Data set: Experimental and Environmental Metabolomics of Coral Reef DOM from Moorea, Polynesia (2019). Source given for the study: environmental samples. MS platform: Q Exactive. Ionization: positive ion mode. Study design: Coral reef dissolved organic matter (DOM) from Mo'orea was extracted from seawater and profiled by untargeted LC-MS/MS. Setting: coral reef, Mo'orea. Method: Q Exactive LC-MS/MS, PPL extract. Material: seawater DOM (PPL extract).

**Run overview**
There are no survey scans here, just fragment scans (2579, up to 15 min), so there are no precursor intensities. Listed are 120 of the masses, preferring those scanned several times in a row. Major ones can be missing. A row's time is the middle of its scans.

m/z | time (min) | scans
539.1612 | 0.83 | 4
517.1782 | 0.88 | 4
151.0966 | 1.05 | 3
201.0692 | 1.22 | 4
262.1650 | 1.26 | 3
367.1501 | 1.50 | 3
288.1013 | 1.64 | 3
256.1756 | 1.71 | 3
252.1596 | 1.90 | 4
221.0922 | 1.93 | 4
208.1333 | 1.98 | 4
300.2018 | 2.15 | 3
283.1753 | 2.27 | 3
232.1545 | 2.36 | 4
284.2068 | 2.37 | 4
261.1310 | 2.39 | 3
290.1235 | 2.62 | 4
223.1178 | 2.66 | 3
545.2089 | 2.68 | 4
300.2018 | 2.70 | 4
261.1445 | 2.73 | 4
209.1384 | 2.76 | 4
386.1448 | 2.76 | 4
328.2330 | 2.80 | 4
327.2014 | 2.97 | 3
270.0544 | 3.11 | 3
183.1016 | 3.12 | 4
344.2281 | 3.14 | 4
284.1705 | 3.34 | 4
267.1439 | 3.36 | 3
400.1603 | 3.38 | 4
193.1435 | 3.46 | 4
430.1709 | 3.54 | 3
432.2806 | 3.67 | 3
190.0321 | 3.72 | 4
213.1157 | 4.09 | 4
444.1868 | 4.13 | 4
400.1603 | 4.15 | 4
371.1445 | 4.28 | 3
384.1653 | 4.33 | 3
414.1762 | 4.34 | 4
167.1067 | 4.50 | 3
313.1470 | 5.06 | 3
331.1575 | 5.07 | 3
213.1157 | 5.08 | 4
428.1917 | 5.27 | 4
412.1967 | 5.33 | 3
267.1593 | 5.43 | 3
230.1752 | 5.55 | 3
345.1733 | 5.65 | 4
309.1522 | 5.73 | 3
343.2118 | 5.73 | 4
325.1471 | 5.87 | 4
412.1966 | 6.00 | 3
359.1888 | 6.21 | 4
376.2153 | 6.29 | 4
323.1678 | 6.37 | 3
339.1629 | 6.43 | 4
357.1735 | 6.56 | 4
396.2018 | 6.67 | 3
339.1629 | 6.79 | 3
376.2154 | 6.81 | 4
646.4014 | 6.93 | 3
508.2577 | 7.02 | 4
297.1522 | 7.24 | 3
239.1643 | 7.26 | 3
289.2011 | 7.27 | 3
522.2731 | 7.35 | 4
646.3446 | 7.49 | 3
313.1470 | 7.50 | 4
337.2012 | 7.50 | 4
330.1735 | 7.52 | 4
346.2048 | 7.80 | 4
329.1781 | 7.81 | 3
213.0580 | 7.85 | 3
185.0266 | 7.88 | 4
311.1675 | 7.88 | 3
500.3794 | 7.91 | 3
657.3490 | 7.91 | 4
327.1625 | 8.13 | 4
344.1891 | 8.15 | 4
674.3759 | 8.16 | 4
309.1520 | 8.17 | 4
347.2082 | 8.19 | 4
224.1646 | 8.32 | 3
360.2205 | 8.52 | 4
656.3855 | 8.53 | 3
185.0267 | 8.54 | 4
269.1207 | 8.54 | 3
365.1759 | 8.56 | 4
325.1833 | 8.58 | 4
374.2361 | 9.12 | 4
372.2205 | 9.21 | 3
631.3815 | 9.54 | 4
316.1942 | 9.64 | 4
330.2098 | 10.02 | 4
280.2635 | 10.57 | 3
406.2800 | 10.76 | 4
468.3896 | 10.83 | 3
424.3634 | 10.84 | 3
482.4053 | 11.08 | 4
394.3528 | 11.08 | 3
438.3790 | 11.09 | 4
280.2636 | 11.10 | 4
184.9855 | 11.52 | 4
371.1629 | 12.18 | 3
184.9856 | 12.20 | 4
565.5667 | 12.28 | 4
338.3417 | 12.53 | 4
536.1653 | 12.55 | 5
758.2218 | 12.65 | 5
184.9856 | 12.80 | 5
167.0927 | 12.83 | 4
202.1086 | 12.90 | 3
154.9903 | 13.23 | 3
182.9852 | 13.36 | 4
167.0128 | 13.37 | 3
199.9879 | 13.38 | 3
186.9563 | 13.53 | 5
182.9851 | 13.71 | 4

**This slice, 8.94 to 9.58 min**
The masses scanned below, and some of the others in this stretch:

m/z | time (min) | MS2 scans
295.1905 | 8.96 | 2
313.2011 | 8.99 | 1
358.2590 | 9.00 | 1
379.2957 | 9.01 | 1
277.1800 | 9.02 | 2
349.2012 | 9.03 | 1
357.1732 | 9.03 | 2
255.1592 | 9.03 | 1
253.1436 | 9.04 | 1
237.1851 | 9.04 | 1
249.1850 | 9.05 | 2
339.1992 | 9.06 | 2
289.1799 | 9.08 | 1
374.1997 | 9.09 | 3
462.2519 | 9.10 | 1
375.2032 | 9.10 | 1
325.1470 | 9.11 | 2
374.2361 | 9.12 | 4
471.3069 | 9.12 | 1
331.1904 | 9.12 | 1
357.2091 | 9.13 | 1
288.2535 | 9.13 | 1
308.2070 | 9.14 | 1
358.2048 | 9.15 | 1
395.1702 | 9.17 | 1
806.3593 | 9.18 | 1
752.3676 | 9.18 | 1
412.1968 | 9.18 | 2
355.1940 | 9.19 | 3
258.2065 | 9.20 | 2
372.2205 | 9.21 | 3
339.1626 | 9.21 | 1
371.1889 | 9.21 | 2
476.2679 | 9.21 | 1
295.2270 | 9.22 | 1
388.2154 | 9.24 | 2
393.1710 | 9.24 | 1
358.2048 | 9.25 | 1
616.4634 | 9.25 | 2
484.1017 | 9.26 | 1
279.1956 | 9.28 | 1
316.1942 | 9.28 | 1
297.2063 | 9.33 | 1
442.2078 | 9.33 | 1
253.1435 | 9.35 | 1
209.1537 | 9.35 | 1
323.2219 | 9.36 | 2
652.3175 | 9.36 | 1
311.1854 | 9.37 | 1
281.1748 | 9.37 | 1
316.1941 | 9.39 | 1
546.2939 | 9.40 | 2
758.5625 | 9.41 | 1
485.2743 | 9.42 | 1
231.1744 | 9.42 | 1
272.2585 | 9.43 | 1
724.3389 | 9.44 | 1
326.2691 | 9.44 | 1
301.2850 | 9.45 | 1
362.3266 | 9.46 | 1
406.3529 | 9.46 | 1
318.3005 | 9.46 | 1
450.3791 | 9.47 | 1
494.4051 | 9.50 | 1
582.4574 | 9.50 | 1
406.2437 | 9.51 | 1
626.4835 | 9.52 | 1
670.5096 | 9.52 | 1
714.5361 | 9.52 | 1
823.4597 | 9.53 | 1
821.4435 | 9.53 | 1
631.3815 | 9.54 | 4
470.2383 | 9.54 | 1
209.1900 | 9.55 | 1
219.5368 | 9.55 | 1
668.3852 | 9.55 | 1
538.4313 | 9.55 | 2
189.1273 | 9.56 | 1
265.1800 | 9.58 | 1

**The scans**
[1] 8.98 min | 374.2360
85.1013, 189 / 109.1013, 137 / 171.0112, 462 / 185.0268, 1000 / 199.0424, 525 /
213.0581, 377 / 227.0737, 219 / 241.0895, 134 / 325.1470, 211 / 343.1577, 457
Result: Tentative formulas, best first: C19H36NO4S+ 0.21. Fragments with one fitting formula: 109.1013 C8H13+, 85.1013 C6H13+.

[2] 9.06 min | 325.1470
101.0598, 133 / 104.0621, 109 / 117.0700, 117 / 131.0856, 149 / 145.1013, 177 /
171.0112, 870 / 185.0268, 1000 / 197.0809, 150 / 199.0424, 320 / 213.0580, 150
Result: Tentative formulas, best first: C17H25O4S+ 0.87. Top candidate: [M+H]+ of C17H24O4S. Assuming C17H25O4S+: peaks explained: 213.0580 C10H13O3S+, 199.0424 C9H11O3S+, 197.0809 C10H13O4+, 185.0268 C8H9O3S+, 171.0112 C7H7O3S+, 145.1013 C11H13+, 131.0856 C10H11+, 117.0700 C9H9+, 101.0598 C5H9O2+.

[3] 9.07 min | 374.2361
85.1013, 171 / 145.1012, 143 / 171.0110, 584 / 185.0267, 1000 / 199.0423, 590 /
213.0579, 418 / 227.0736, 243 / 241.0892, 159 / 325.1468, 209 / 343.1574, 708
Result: Composition C19H36NO4S+; not identified further. Another ion of the same compound would help confirm this. (p = 0.91).
Fragment ions:
  m/z 199.0423 C9H11O3S+
  m/z 185.0267 C8H9O3S+
  m/z 171.0110 C7H7O3S+
  m/z 145.1012 C11H13+
  m/z 85.1013 C6H13+

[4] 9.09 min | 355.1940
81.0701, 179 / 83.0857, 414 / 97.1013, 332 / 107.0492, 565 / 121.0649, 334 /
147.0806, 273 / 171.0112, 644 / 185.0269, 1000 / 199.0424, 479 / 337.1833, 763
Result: Ion formula probably C19H31O4S+. (p = 0.79).
Fragment ions:
  m/z 337.1833 C19H29O3S+ loss of H2O
  m/z 199.0424 C9H11O3S+
  m/z 185.0269 C8H9O3S+
  m/z 171.0112 C7H7O3S+
  m/z 147.0806 C10H11O+
  m/z 121.0649 C8H9O+
  m/z 107.0492 C7H7O+
  m/z 97.1013 C7H13+
  m/z 83.0857 C6H11+
  m/z 81.0701 C6H9+

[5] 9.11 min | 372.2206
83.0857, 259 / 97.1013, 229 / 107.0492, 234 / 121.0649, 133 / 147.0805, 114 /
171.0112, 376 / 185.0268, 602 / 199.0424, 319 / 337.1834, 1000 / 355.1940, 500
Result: Composition C19H34NO4S+; not identified further. (p = 0.98).
Fragment ions:
  m/z 355.1940 C19H31O4S+ loss of NH3
  m/z 337.1834 C19H29O3S+ loss of H2O + NH3
  m/z 199.0424 C9H11O3S+
  m/z 185.0268 C8H9O3S+
  m/z 171.0112 C7H7O3S+
  m/z 147.0805 C10H11O+
  m/z 121.0649 C8H9O+
  m/z 107.0492 C7H7O+
  m/z 97.1013 C7H13+
  m/z 83.0857 C6H11+

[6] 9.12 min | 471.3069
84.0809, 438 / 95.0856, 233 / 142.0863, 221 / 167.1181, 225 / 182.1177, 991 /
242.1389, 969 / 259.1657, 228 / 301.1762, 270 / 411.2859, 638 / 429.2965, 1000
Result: Ion C24H43N2O7+, likely [M+H]+ of C24H42N2O7; structure open. (p = 0.86). Class: Carboxylic acids and derivatives.
Fragment ions:
  m/z 429.2965 C22H41N2O6+ loss of C2H2O
  m/z 411.2859 C22H39N2O5+ loss of C2H4O2
  m/z 301.1762 C14H25N2O5+
  m/z 259.1657 C12H23N2O4+
  m/z 242.1389 C12H20NO4+
  m/z 182.1177 C10H16NO2+
  m/z 167.1181 C9H15N2O+
  m/z 142.0863 C7H12NO2+
  m/z 95.0856 C7H11+
  m/z 84.0809 C5H10N+

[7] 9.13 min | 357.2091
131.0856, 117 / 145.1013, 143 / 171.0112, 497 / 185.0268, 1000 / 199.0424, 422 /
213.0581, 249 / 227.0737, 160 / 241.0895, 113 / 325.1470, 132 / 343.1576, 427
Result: Ion C19H33O4S+, likely [M+H]+ of C19H32O4S; structure open. (p = 0.95).
Fragment ions:
  m/z 241.0895 C12H17O3S+
  m/z 227.0737 C11H15O3S+
  m/z 213.0581 C10H13O3S+
  m/z 199.0424 C9H11O3S+
  m/z 185.0268 C8H9O3S+
  m/z 171.0112 C7H7O3S+
  m/z 145.1013 C11H13+
  m/z 131.0856 C10H11+

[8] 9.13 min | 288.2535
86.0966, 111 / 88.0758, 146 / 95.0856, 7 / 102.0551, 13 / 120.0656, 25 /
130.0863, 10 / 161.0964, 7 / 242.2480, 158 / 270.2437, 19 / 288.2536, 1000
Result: Ion C16H34NO3+, likely [M+H]+ of C16H33NO3; structure open. (p = 0.95). Class: Carboxylic acids and derivatives.
Ranked candidates for C16H33NO3 [M+H]+:
  2-[dodecyl(2-hydroxyethyl)amino]acetic acid, CCCCCCCCCCCCN(CCO)CC(=O)O, p=0.12
  none of these, p=0.88
Fragment ions:
  m/z 288.2536 C16H34NO3+ (precursor)
  m/z 270.2437 C16H32NO2+ loss of H2O
  m/z 242.2480 C15H32NO+ loss of CH2O2
  m/z 130.0863 C6H12NO2+
  m/z 120.0656 C4H10NO3+
  m/z 102.0551 C4H8NO2+
  m/z 95.0856 C7H11+
  m/z 88.0758 C4H10NO+
  m/z 86.0966 C5H12N+

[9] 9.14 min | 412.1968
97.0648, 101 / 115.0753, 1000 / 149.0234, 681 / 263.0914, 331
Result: Ion C20H30NO8+, likely [M+NH4]+ of C20H26O8; structure open. (p = 0.97).
Fragment ions:
  m/z 263.0914 C14H15O5+
  m/z 149.0234 C8H5O3+
  m/z 115.0753 C6H11O2+
  m/z 97.0648 C6H9O+

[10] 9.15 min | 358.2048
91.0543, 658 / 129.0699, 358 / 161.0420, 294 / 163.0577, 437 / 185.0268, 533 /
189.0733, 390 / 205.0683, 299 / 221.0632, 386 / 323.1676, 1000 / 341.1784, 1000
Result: Composition C18H32NO4S+; not identified further. (p = 0.94).
Fragment ions:
  m/z 341.1784 C18H29O4S+ loss of NH3
  m/z 323.1676 C18H27O3S+ loss of H2O + NH3
  m/z 189.0733 C12H13S+
  m/z 185.0268 C8H9O3S+
  m/z 163.0577 C10H11S+
  m/z 161.0420 C10H9S+
  m/z 129.0699 C10H9+
  m/z 91.0543 C7H7+

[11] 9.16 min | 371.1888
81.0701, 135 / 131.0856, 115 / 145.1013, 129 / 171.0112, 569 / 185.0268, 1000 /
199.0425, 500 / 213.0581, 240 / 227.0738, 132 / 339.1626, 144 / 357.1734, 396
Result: Ion C19H31O5S+, likely [M+H]+ of C19H30O5S; structure open. (p = 0.99). Class: Benzene and substituted derivatives.
Fragment ions:
  m/z 357.1734 C18H29O5S+ loss of CH2
  m/z 339.1626 C18H27O4S+ loss of CH4O
  m/z 227.0738 C11H15O3S+
  m/z 213.0581 C10H13O3S+
  m/z 199.0425 C9H11O3S+
  m/z 185.0268 C8H9O3S+
  m/z 171.0112 C7H7O3S+
  m/z 145.1013 C11H13+
  m/z 131.0856 C10H11+
  m/z 81.0701 C6H9+

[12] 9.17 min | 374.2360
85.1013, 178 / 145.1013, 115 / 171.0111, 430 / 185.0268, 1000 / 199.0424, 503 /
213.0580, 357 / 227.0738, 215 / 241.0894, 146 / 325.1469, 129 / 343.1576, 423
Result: Elutes with scan 7, and the two masses fit one molecule, C19H32O4S, as [M+H]+ there and [M+NH4]+ here. That would make the ion C19H36NO4S+.
Fragment ions:
  m/z 199.0424 C9H11O3S+
  m/z 185.0268 C8H9O3S+
  m/z 171.0111 C7H7O3S+
  m/z 145.1013 C11H13+
  m/z 85.1013 C6H13+

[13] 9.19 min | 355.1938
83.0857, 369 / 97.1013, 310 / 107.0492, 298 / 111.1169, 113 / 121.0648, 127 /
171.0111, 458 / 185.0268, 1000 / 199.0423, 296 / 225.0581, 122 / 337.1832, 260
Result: Ion formula probably C19H31O4S+. (p = 0.79).
Fragment ions:
  m/z 337.1832 C19H29O3S+ loss of H2O
  m/z 225.0581 C11H13O3S+
  m/z 199.0423 C9H11O3S+
  m/z 185.0268 C8H9O3S+
  m/z 171.0111 C7H7O3S+
  m/z 121.0648 C8H9O+
  m/z 111.1169 C8H15+
  m/z 107.0492 C7H7O+
  m/z 97.1013 C7H13+
  m/z 83.0857 C6H11+

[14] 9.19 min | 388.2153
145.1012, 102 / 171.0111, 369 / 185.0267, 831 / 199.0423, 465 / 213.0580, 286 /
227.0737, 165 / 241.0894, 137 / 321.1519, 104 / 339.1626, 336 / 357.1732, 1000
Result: Appears at about the same time as scan 11, and the two masses fit one molecule, C19H30O5S, as [M+H]+ there and [M+NH4]+ here. The ion is then C19H34NO5S+.
Fragment ions:
  m/z 357.1732 C18H29O5S+ loss of CH5N
  m/z 339.1626 C18H27O4S+
  m/z 321.1519 C18H25O3S+
  m/z 241.0894 C12H17O3S+
  m/z 227.0737 C11H15O3S+
  m/z 213.0580 C10H13O3S+
  m/z 199.0423 C9H11O3S+
  m/z 185.0267 C8H9O3S+
  m/z 171.0111 C7H7O3S+
  m/z 145.1012 C11H13+

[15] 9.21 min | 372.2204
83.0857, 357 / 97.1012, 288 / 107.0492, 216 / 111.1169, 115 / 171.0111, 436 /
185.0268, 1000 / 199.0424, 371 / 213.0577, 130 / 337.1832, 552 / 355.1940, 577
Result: Composition C19H34NO4S+; not identified further. (p = 0.98).
Fragment ions:
  m/z 355.1940 C19H31O4S+ loss of NH3
  m/z 337.1832 C19H29O3S+ loss of H2O + NH3
  m/z 213.0577 C10H13O3S+
  m/z 199.0424 C9H11O3S+
  m/z 185.0268 C8H9O3S+
  m/z 171.0111 C7H7O3S+
  m/z 111.1169 C8H15+
  m/z 107.0492 C7H7O+
  m/z 97.1012 C7H13+
  m/z 83.0857 C6H11+

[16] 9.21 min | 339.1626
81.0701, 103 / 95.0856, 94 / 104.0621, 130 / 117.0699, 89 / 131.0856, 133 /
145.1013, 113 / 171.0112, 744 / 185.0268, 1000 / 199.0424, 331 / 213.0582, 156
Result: Ion formula probably C18H27O4S+. Possibly formed in the source. (p = 0.90).
Fragment ions:
  m/z 213.0582 C10H13O3S+
  m/z 199.0424 C9H11O3S+
  m/z 185.0268 C8H9O3S+
  m/z 171.0112 C7H7O3S+
  m/z 145.1013 C11H13+
  m/z 131.0856 C10H11+
  m/z 117.0699 C9H9+
  m/z 104.0621 C8H8+•
  m/z 95.0856 C7H11+
  m/z 81.0701 C6H9+

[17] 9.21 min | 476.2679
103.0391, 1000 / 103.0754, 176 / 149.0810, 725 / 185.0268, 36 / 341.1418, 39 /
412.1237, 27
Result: Tentative formulas, best first: C23H42NO7S+ 0.82. Assuming C23H42NO7S+: assigned product ions: 149.0810 C6H13O4+, 103.0754 C5H11O2+, 103.0391 C4H7O3+.

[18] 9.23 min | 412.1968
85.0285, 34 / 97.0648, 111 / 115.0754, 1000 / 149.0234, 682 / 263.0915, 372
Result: Ion C20H30NO8+, likely [M+NH4]+ of C20H26O8; structure open. (p = 0.97).
Fragment ions:
  m/z 263.0915 C14H15O5+
  m/z 149.0234 C8H5O3+
  m/z 115.0754 C6H11O2+
  m/z 97.0648 C6H9O+

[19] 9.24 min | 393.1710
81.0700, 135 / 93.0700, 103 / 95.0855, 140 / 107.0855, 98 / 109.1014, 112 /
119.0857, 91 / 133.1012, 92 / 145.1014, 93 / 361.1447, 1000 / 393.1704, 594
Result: Appears at about the same time as scan 11, and together they fit one molecule, C19H30O5S, as [M+H]+ there and [M+Na]+ here. That would make the ion C19H30NaO5S+.
Fragment ions:
  m/z 393.1704 C19H30NaO5S+ (precursor)
  m/z 361.1447 C18H26NaO4S+ loss of CH4O
  m/z 145.1014 C11H13+
  m/z 133.1012 C10H13+
  m/z 119.0857 C9H11+
  m/z 109.1014 C8H13+
  m/z 107.0855 C8H11+
  m/z 95.0855 C7H11+
  m/z 93.0700 C7H9+
  m/z 81.0700 C6H9+

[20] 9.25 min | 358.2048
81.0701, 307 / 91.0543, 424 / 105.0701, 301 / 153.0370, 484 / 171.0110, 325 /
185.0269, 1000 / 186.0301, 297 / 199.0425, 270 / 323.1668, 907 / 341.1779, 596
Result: Ion C18H32NO4S+, likely [M+NH4]+ of C18H28O4S; structure open. (p = 0.91).
Fragment ions:
  m/z 341.1779 C18H29O4S+ loss of NH3
  m/z 199.0425 C9H11O3S+
  m/z 185.0269 C8H9O3S+
  m/z 171.0110 C7H7O3S+
  m/z 153.0370 C8H9OS+
  m/z 105.0701 C8H9+
  m/z 91.0543 C7H7+
  m/z 81.0701 C6H9+

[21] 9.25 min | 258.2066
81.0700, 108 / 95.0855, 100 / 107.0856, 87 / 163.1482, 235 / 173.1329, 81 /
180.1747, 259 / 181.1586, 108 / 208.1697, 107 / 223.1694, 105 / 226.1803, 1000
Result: Composition C14H28NO3+; not identified further. (p = 1.00). Class: Fatty Acyls.
Fragment ions:
  m/z 226.1803 C13H24NO2+ loss of CH4O
  m/z 223.1694 C14H23O2+ loss of H2O + NH3
  m/z 208.1697 C13H22NO+
  m/z 181.1586 C12H21O+ loss of C2H7NO2
  m/z 180.1747 C12H22N+ loss of C2H6O3
  m/z 173.1329 C13H17+
  m/z 163.1482 C12H19+
  m/z 107.0856 C8H11+
  m/z 95.0855 C7H11+
  m/z 81.0700 C6H9+

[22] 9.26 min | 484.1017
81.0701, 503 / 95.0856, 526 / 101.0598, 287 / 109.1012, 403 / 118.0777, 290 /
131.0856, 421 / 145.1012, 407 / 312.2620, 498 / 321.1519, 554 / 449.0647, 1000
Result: Tentative formulas, best first: C27H23BrN3O+ 0.32. Mass differences fit H2O + NH3 to 449.0647. Fragments with one fitting formula: 145.1012 C11H13+, 131.0856 C10H11+, 109.1012 C8H13+, 101.0598 C5H9O2+, 95.0856 C7H11+, 81.0701 C6H9+.

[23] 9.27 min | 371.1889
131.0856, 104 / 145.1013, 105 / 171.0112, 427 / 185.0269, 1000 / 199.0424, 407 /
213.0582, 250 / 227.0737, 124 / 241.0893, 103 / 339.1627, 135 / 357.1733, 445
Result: Ion C19H31O5S+, likely [M+H]+ of C19H30O5S; structure open. (p = 1.00). Class: Benzene and substituted derivatives.
Fragment ions:
  m/z 357.1733 C18H29O5S+ loss of CH2
  m/z 339.1627 C18H27O4S+ loss of CH4O
  m/z 241.0893 C12H17O3S+
  m/z 227.0737 C11H15O3S+
  m/z 213.0582 C10H13O3S+
  m/z 199.0424 C9H11O3S+
  m/z 185.0269 C8H9O3S+
  m/z 171.0112 C7H7O3S+
  m/z 145.1013 C11H13+
  m/z 131.0856 C10H11+

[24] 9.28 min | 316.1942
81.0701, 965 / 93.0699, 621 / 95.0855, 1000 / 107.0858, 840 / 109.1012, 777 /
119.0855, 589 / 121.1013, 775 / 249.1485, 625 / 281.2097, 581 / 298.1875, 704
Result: Ion formula probably C16H30NO3S+. (p = 0.81).
Fragment ions:
  m/z 121.1013 C9H13+
  m/z 119.0855 C9H11+
  m/z 109.1012 C8H13+
  m/z 107.0858 C8H11+
  m/z 95.0855 C7H11+
  m/z 93.0699 C7H9+
  m/z 81.0701 C6H9+

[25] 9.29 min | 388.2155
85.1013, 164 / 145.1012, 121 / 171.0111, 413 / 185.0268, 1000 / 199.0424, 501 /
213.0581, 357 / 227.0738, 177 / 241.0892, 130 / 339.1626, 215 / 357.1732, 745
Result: Comes out with scan 11, and together they fit one molecule, C19H30O5S, as [M+H]+ there and [M+NH4]+ here. That would make the ion C19H34NO5S+.
Fragment ions:
  m/z 357.1732 C18H29O5S+ loss of CH5N
  m/z 339.1626 C18H27O4S+
  m/z 241.0892 C12H17O3S+
  m/z 227.0738 C11H15O3S+
  m/z 213.0581 C10H13O3S+
  m/z 199.0424 C9H11O3S+
  m/z 185.0268 C8H9O3S+
  m/z 171.0111 C7H7O3S+
  m/z 145.1012 C11H13+
  m/z 85.1013 C6H13+

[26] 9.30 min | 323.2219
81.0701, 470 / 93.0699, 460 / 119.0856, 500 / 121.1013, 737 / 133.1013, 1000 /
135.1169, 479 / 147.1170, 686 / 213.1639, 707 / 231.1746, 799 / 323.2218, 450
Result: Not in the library, but it fragments like Normethandrone (CC1(O)CCC2C3CCC4=CC(=O)CCC4C3CCC21C) offset by +34.0055 = +H2O2. 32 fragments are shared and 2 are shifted. That gives C19H30O4 ([M+H]+). The link is tentative.
Fragment ions:
  m/z 323.2218 C19H31O4+ (precursor)
  m/z 231.1746 C16H23O+ loss of C3H8O3
  m/z 213.1639 C16H21+
  m/z 147.1170 C11H15+
  m/z 135.1169 C10H15+
  m/z 133.1013 C10H13+
  m/z 121.1013 C9H13+
  m/z 119.0856 C9H11+
  m/z 93.0699 C7H9+
  m/z 81.0701 C6H9+

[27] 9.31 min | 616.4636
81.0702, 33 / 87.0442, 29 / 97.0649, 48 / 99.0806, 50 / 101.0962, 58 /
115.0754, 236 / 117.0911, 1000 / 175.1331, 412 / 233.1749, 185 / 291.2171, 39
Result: PPG (10), CC(O)COC(C)COC(C)COC(C)COC(C)COC(C)COC(C)COC(C)COC(C)COC(C)CO or a close isomer (C30H62O11, [M+NH4]+). (p = 0.94). Class: Organooxygen compounds.
Ranked candidates for C30H62O11 [M+NH4]+:
  PPG (10), CC(O)COC(C)COC(C)COC(C)COC(C)COC(C)COC(C)COC(C)COC(C)COC(C)CO, p=0.47
  CC(O)COC(C)COC(C)COC(C)COC(C)COCC(C)OCC(C)OCC(C)OCC(C)OCC(C)O, p=0.10
  none of these, p=0.43
Fragment ions:
  m/z 233.1749 C12H25O4+
  m/z 175.1331 C9H19O3+
  m/z 117.0911 C6H13O2+
  m/z 115.0754 C6H11O2+
  m/z 101.0962 C6H13O+
  m/z 99.0806 C6H11O+
  m/z 97.0649 C6H9O+

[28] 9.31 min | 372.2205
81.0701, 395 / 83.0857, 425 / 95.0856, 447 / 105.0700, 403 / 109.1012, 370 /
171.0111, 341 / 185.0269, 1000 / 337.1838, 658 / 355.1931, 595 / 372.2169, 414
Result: Composition C19H34NO4S+; not identified further. (p = 0.98).
Fragment ions:
  m/z 372.2169 C19H34NO4S+ (precursor)
  m/z 355.1931 C19H31O4S+ loss of NH3
  m/z 337.1838 C19H29O3S+ loss of H2O + NH3
  m/z 185.0269 C8H9O3S+
  m/z 171.0111 C7H7O3S+
  m/z 109.1012 C8H13+
  m/z 105.0700 C8H9+
  m/z 95.0856 C7H11+
  m/z 83.0857 C6H11+
  m/z 81.0701 C6H9+

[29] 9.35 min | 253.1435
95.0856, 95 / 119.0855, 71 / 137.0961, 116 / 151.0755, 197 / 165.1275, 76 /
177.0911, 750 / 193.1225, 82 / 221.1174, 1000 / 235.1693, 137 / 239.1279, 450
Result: Ion C14H21O4+, likely [M+H]+ of C14H20O4; structure open. (p = 0.94).
Fragment ions:
  m/z 239.1279 C13H19O4+ loss of CH2
  m/z 221.1174 C13H17O3+ loss of CH4O
  m/z 193.1225 C12H17O2+ loss of C2H4O2
  m/z 177.0911 C11H13O2+ loss of C3H8O2
  m/z 165.1275 C11H17O+ loss of C3H4O3
  m/z 151.0755 C9H11O2+
  m/z 137.0961 C9H13O+
  m/z 119.0855 C9H11+
  m/z 95.0856 C7H11+

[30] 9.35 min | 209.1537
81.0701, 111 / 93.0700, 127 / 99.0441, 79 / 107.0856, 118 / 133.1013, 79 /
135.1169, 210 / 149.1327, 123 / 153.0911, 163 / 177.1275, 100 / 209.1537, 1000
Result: Composition C13H21O2+; not identified further. (p = 1.00).
Fragment ions:
  m/z 209.1537 C13H21O2+ (precursor)
  m/z 177.1275 C12H17O+ loss of CH4O
  m/z 153.0911 C9H13O2+ loss of C4H8
  m/z 149.1327 C11H17+ loss of C2H4O2
  m/z 135.1169 C10H15+ loss of C3H6O2
  m/z 133.1013 C10H13+ loss of C3H8O2
  m/z 107.0856 C8H11+
  m/z 99.0441 C5H7O2+
  m/z 93.0700 C7H9+
  m/z 81.0701 C6H9+

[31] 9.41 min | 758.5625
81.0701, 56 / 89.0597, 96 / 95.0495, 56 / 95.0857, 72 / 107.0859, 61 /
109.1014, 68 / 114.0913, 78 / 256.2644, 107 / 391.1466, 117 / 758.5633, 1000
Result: Fragments with one fitting formula: 114.0913 C6H12NO+, 109.1014 C8H13+, 107.0859 C8H11+, 95.0857 C7H11+, 95.0495 C6H7O+, 89.0597 C4H9O2+, 81.0701 C6H9+. Possible markers: 89.0597 (polyethylene glycol unit).

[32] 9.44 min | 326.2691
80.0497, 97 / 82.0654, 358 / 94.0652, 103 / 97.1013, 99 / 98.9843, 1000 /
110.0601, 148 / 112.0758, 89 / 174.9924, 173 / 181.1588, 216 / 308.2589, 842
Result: Ion C19H36NO3+, likely [M+H]+ of C19H35NO3; structure open. (p = 0.81).
Fragment ions:
  m/z 308.2589 C19H34NO2+ loss of H2O
  m/z 181.1588 C12H21O+
  m/z 112.0758 C6H10NO+
  m/z 110.0601 C6H8NO+
  m/z 97.1013 C7H13+
  m/z 94.0652 C6H8N+
  m/z 82.0654 C5H8N+
  m/z 80.0497 C5H6N+

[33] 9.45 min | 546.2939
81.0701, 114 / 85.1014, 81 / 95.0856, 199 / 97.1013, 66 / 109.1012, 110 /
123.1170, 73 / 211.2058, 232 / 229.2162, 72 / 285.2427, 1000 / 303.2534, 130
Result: A weak lead: SQMG 14:0, C23H44O11S, [M+NH4]+. (p = 0.65).
Fragment ions:
  m/z 303.2534 C17H35O4+
  m/z 285.2427 C17H33O3+
  m/z 229.2162 C14H29O2+
  m/z 211.2058 C14H27O+
  m/z 123.1170 C9H15+
  m/z 109.1012 C8H13+
  m/z 97.1013 C7H13+
  m/z 95.0856 C7H11+
  m/z 85.1014 C6H13+
  m/z 81.0701 C6H9+

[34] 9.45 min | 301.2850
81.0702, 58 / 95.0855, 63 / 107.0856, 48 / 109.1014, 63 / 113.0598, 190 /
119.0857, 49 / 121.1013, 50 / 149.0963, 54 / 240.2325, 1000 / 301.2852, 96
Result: Ion C17H37N2O2+, likely [M+H]+ of C17H36N2O2; structure open. (p = 0.84).
Ranked candidates for C17H36N2O2 [M+H]+:
  lauramidopropyl dimethylamine oxide, CCCCCCCCCCCC(=O)NCCC[N+](C)(C)[O-], p=0.27
  none of these, p=0.73
Fragment ions:
  m/z 301.2852 C17H37N2O2+ (precursor)
  m/z 240.2325 C15H30NO+ loss of C2H7NO
  m/z 149.0963 C10H13O+
  m/z 121.1013 C9H13+
  m/z 119.0857 C9H11+
  m/z 113.0598 C6H9O2+
  m/z 109.1014 C8H13+
  m/z 107.0856 C8H11+
  m/z 95.0855 C7H11+
  m/z 81.0702 C6H9+

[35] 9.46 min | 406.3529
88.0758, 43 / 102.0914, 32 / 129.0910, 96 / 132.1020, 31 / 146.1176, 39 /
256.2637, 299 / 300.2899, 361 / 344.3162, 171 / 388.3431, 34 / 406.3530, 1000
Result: Composition C22H48NO5+; not identified further. (p = 0.99).
Fragment ions:
  m/z 406.3530 C22H48NO5+ (precursor)
  m/z 388.3431 C22H46NO4+ loss of H2O
  m/z 344.3162 C20H42NO3+ loss of C2H6O2
  m/z 300.2899 C18H38NO2+
  m/z 256.2637 C16H34NO+
  m/z 146.1176 C7H16NO2+
  m/z 132.1020 C6H14NO2+
  m/z 129.0910 C7H13O2+
  m/z 102.0914 C5H12NO+
  m/z 88.0758 C4H10NO+

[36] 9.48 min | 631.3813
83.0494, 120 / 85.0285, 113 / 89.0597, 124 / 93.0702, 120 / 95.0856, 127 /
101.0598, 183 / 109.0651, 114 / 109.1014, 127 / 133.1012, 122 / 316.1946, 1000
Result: Possibly a dimer of the ion at 316.1946. Tentative formulas, best first: C32H59N2O6S2+ 0.09. Fragments with one fitting formula: 133.1012 C10H13+, 109.1014 C8H13+, 109.0651 C7H9O+, 101.0598 C5H9O2+, 95.0856 C7H11+, 93.0702 C7H9+, 89.0597 C4H9O2+, 85.0285 C4H5O2+, 83.0494 C5H7O+.

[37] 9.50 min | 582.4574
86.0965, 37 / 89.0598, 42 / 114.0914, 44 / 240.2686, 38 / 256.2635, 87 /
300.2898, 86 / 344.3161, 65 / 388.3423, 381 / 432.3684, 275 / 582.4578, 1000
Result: Ion formula probably C30H64NO9+. (p = 0.64).
Ranked candidates for C30H63NO9 [M+H]+:
  CCCCCCCCCCCCN(CCOCCOCCOCCO)CCOCCOCCOCCOCCO (in silico), p=0.22
  none of these, p=0.78
Fragment ions:
  m/z 582.4578 C30H64NO9+ (precursor)
  m/z 432.3684 C24H50NO5+
  m/z 388.3423 C22H46NO4+
  m/z 344.3161 C20H42NO3+
  m/z 300.2898 C18H38NO2+
  m/z 256.2635 C16H34NO+
  m/z 240.2686 C16H34N+
  m/z 114.0914 C6H12NO+
  m/z 89.0598 C4H9O2+
  m/z 86.0965 C5H12N+

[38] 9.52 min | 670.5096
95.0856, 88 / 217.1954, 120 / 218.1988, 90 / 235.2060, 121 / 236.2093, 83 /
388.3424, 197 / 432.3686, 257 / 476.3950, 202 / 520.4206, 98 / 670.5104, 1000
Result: Tentative formulas, best first: C34H72NO11+ 0.21. Fragments with one fitting formula: 95.0856 C7H11+.

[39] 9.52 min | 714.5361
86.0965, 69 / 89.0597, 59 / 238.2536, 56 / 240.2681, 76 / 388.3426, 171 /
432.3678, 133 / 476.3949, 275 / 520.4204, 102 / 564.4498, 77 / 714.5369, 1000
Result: Ion formula probably C36H76NO12+. (p = 0.61).
Ranked candidates for C36H75NO12 [M+H]+:
  CCCCCCCCCCCCN(CCOCCOCCOCCOCCOCCO)CCOCCOCCOCCOCCOCCO (in silico), p=0.16
  none of these, p=0.84
Fragment ions:
  m/z 714.5369 C36H76NO12+ (precursor)
  m/z 520.4204 C28H58NO7+
  m/z 476.3949 C26H54NO6+
  m/z 432.3678 C24H50NO5+
  m/z 388.3426 C22H46NO4+
  m/z 240.2681 C16H34N+
  m/z 238.2536 C16H32N+
  m/z 89.0597 C4H9O2+
  m/z 86.0965 C5H12N+

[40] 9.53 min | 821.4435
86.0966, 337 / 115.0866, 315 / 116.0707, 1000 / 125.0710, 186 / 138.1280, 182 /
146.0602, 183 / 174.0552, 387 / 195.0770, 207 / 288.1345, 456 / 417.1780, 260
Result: Fragments with one fitting formula: 138.1280 C9H16N+, 125.0710 C6H9N2O+, 116.0707 C5H10NO2+, 115.0866 C5H11N2O+, 86.0966 C5H12N+. Possible markers: 86.0966 (leucine or isoleucine immonium).

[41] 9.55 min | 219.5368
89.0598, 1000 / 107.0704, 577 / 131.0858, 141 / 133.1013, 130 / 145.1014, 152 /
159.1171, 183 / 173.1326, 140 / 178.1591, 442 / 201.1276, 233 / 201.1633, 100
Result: Unknown.

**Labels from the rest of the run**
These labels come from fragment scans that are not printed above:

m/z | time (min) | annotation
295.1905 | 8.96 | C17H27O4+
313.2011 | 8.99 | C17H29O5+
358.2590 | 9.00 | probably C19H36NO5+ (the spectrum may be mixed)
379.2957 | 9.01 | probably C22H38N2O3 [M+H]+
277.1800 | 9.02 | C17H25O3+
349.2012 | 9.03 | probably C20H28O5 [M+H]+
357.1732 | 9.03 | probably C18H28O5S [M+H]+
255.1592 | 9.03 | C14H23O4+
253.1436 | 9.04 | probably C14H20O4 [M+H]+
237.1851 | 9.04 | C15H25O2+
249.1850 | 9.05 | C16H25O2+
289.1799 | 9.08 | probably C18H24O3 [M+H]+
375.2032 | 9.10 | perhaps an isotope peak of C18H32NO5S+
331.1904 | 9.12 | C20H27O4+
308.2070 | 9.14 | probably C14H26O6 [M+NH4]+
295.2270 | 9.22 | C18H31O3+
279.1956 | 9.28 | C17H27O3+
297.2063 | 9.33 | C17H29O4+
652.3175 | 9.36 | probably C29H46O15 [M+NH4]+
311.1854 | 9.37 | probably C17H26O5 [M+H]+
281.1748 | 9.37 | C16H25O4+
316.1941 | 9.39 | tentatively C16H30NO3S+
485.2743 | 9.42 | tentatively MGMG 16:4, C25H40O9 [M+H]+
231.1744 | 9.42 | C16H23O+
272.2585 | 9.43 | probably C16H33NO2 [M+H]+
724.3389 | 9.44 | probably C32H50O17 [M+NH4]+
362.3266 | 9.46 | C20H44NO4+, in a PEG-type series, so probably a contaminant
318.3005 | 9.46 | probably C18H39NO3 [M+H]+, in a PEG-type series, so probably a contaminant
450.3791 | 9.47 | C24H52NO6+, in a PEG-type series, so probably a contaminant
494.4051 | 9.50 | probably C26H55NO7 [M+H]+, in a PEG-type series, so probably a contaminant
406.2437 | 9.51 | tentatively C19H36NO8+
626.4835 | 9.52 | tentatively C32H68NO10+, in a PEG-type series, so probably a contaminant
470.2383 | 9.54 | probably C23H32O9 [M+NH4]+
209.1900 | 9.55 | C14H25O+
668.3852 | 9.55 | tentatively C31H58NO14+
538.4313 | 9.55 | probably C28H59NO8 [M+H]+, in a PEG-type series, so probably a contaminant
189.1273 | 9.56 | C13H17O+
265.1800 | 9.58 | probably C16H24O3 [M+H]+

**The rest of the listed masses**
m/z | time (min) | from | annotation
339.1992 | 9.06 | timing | probably [M+H-H2O]+ of the molecule that gives 357.2091 (C19H32O4S)
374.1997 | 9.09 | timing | probably [M+NH4]+ of the molecule that gives 357.1732 (C18H28O5S)
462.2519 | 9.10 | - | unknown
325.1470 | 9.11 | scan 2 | unknown
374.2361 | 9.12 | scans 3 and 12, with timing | probably [M+NH4]+ of the molecule that gives 357.2091 (C19H32O4S)
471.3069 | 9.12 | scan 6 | probably C24H42N2O7 [M+H]+
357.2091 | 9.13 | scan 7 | probably C19H32O4S [M+H]+
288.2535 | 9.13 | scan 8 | probably C16H33NO3 [M+H]+
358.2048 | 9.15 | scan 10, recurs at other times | C18H32NO4S+ (perhaps background, or a peak's tail)
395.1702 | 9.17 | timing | probably [M+H]+ of the molecule that gives 412.1968 (C20H26O8)
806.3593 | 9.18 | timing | probably [2M+NH4]+ of the molecule that gives 412.1968 (C20H26O8)
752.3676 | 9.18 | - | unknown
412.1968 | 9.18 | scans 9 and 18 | probably C20H26O8 [M+NH4]+
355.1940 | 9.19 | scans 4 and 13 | tentatively C19H31O4S+
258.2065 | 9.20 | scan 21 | C14H28NO3+
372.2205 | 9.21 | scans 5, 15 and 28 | C19H34NO4S+
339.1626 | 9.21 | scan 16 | tentatively C18H27O4S+
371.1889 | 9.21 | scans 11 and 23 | probably C19H30O5S [M+H]+
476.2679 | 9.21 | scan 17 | unknown
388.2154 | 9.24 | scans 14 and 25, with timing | probably [M+NH4]+ of the molecule that gives 371.1889 (C19H30O5S)
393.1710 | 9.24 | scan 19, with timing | probably [M+Na]+ of the molecule that gives 371.1889 (C19H30O5S)
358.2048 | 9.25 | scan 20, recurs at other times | probably C18H28O4S [M+NH4]+ (perhaps background, or a peak's tail)
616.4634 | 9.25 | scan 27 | PPG (10) or an isomer, C30H62O11 [M+NH4]+, usually a lab contaminant
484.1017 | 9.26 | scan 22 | unknown
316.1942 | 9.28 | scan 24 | tentatively C16H30NO3S+
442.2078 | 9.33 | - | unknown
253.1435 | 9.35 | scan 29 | probably C14H20O4 [M+H]+
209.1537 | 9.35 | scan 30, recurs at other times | C13H21O2+ (perhaps background, or a peak's tail)
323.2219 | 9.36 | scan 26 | probably C19H30O4 [M+H]+
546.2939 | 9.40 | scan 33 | tentatively SQMG 14:0, C23H44O11S [M+NH4]+
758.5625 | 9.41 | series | likely a PEG-type polymer or detergent, one of a series with steps of C2H4O
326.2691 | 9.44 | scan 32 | probably C19H35NO3 [M+H]+
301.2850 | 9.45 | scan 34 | probably C17H36N2O2 [M+H]+
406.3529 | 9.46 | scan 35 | C22H48NO5+, in a PEG-type series, so probably a contaminant
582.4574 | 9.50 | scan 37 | tentatively C30H64NO9+, in a PEG-type series, so probably a contaminant
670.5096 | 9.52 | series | likely a PEG-type polymer or detergent, one of a series with steps of C2H4O
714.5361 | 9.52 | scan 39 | tentatively C36H76NO12+, in a PEG-type series, so probably a contaminant
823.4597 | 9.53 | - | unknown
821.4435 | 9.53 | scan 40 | unknown
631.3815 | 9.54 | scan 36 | unknown
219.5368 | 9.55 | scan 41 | unknown

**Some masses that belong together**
- At 9.03 min, 2 masses probably come from one molecule, C18H28O5S: 357.1732 [M+H]+ and 374.1997 [M+NH4]+.
- At 9.13 min, 3 masses probably come from one molecule, C19H32O4S: 357.2091 [M+H]+, 374.2361 [M+NH4]+ and 339.1992 [M+H-H2O]+.
- At 9.18 min, 3 masses probably come from one molecule, C20H26O8: 412.1968 [M+NH4]+, 395.1702 [M+H]+ and 806.3593 [2M+NH4]+.
- At 9.21 min, 3 masses probably come from one molecule, C19H30O5S: 371.1889 [M+H]+, 393.1710 [M+Na]+ and 388.2154 [M+NH4]+.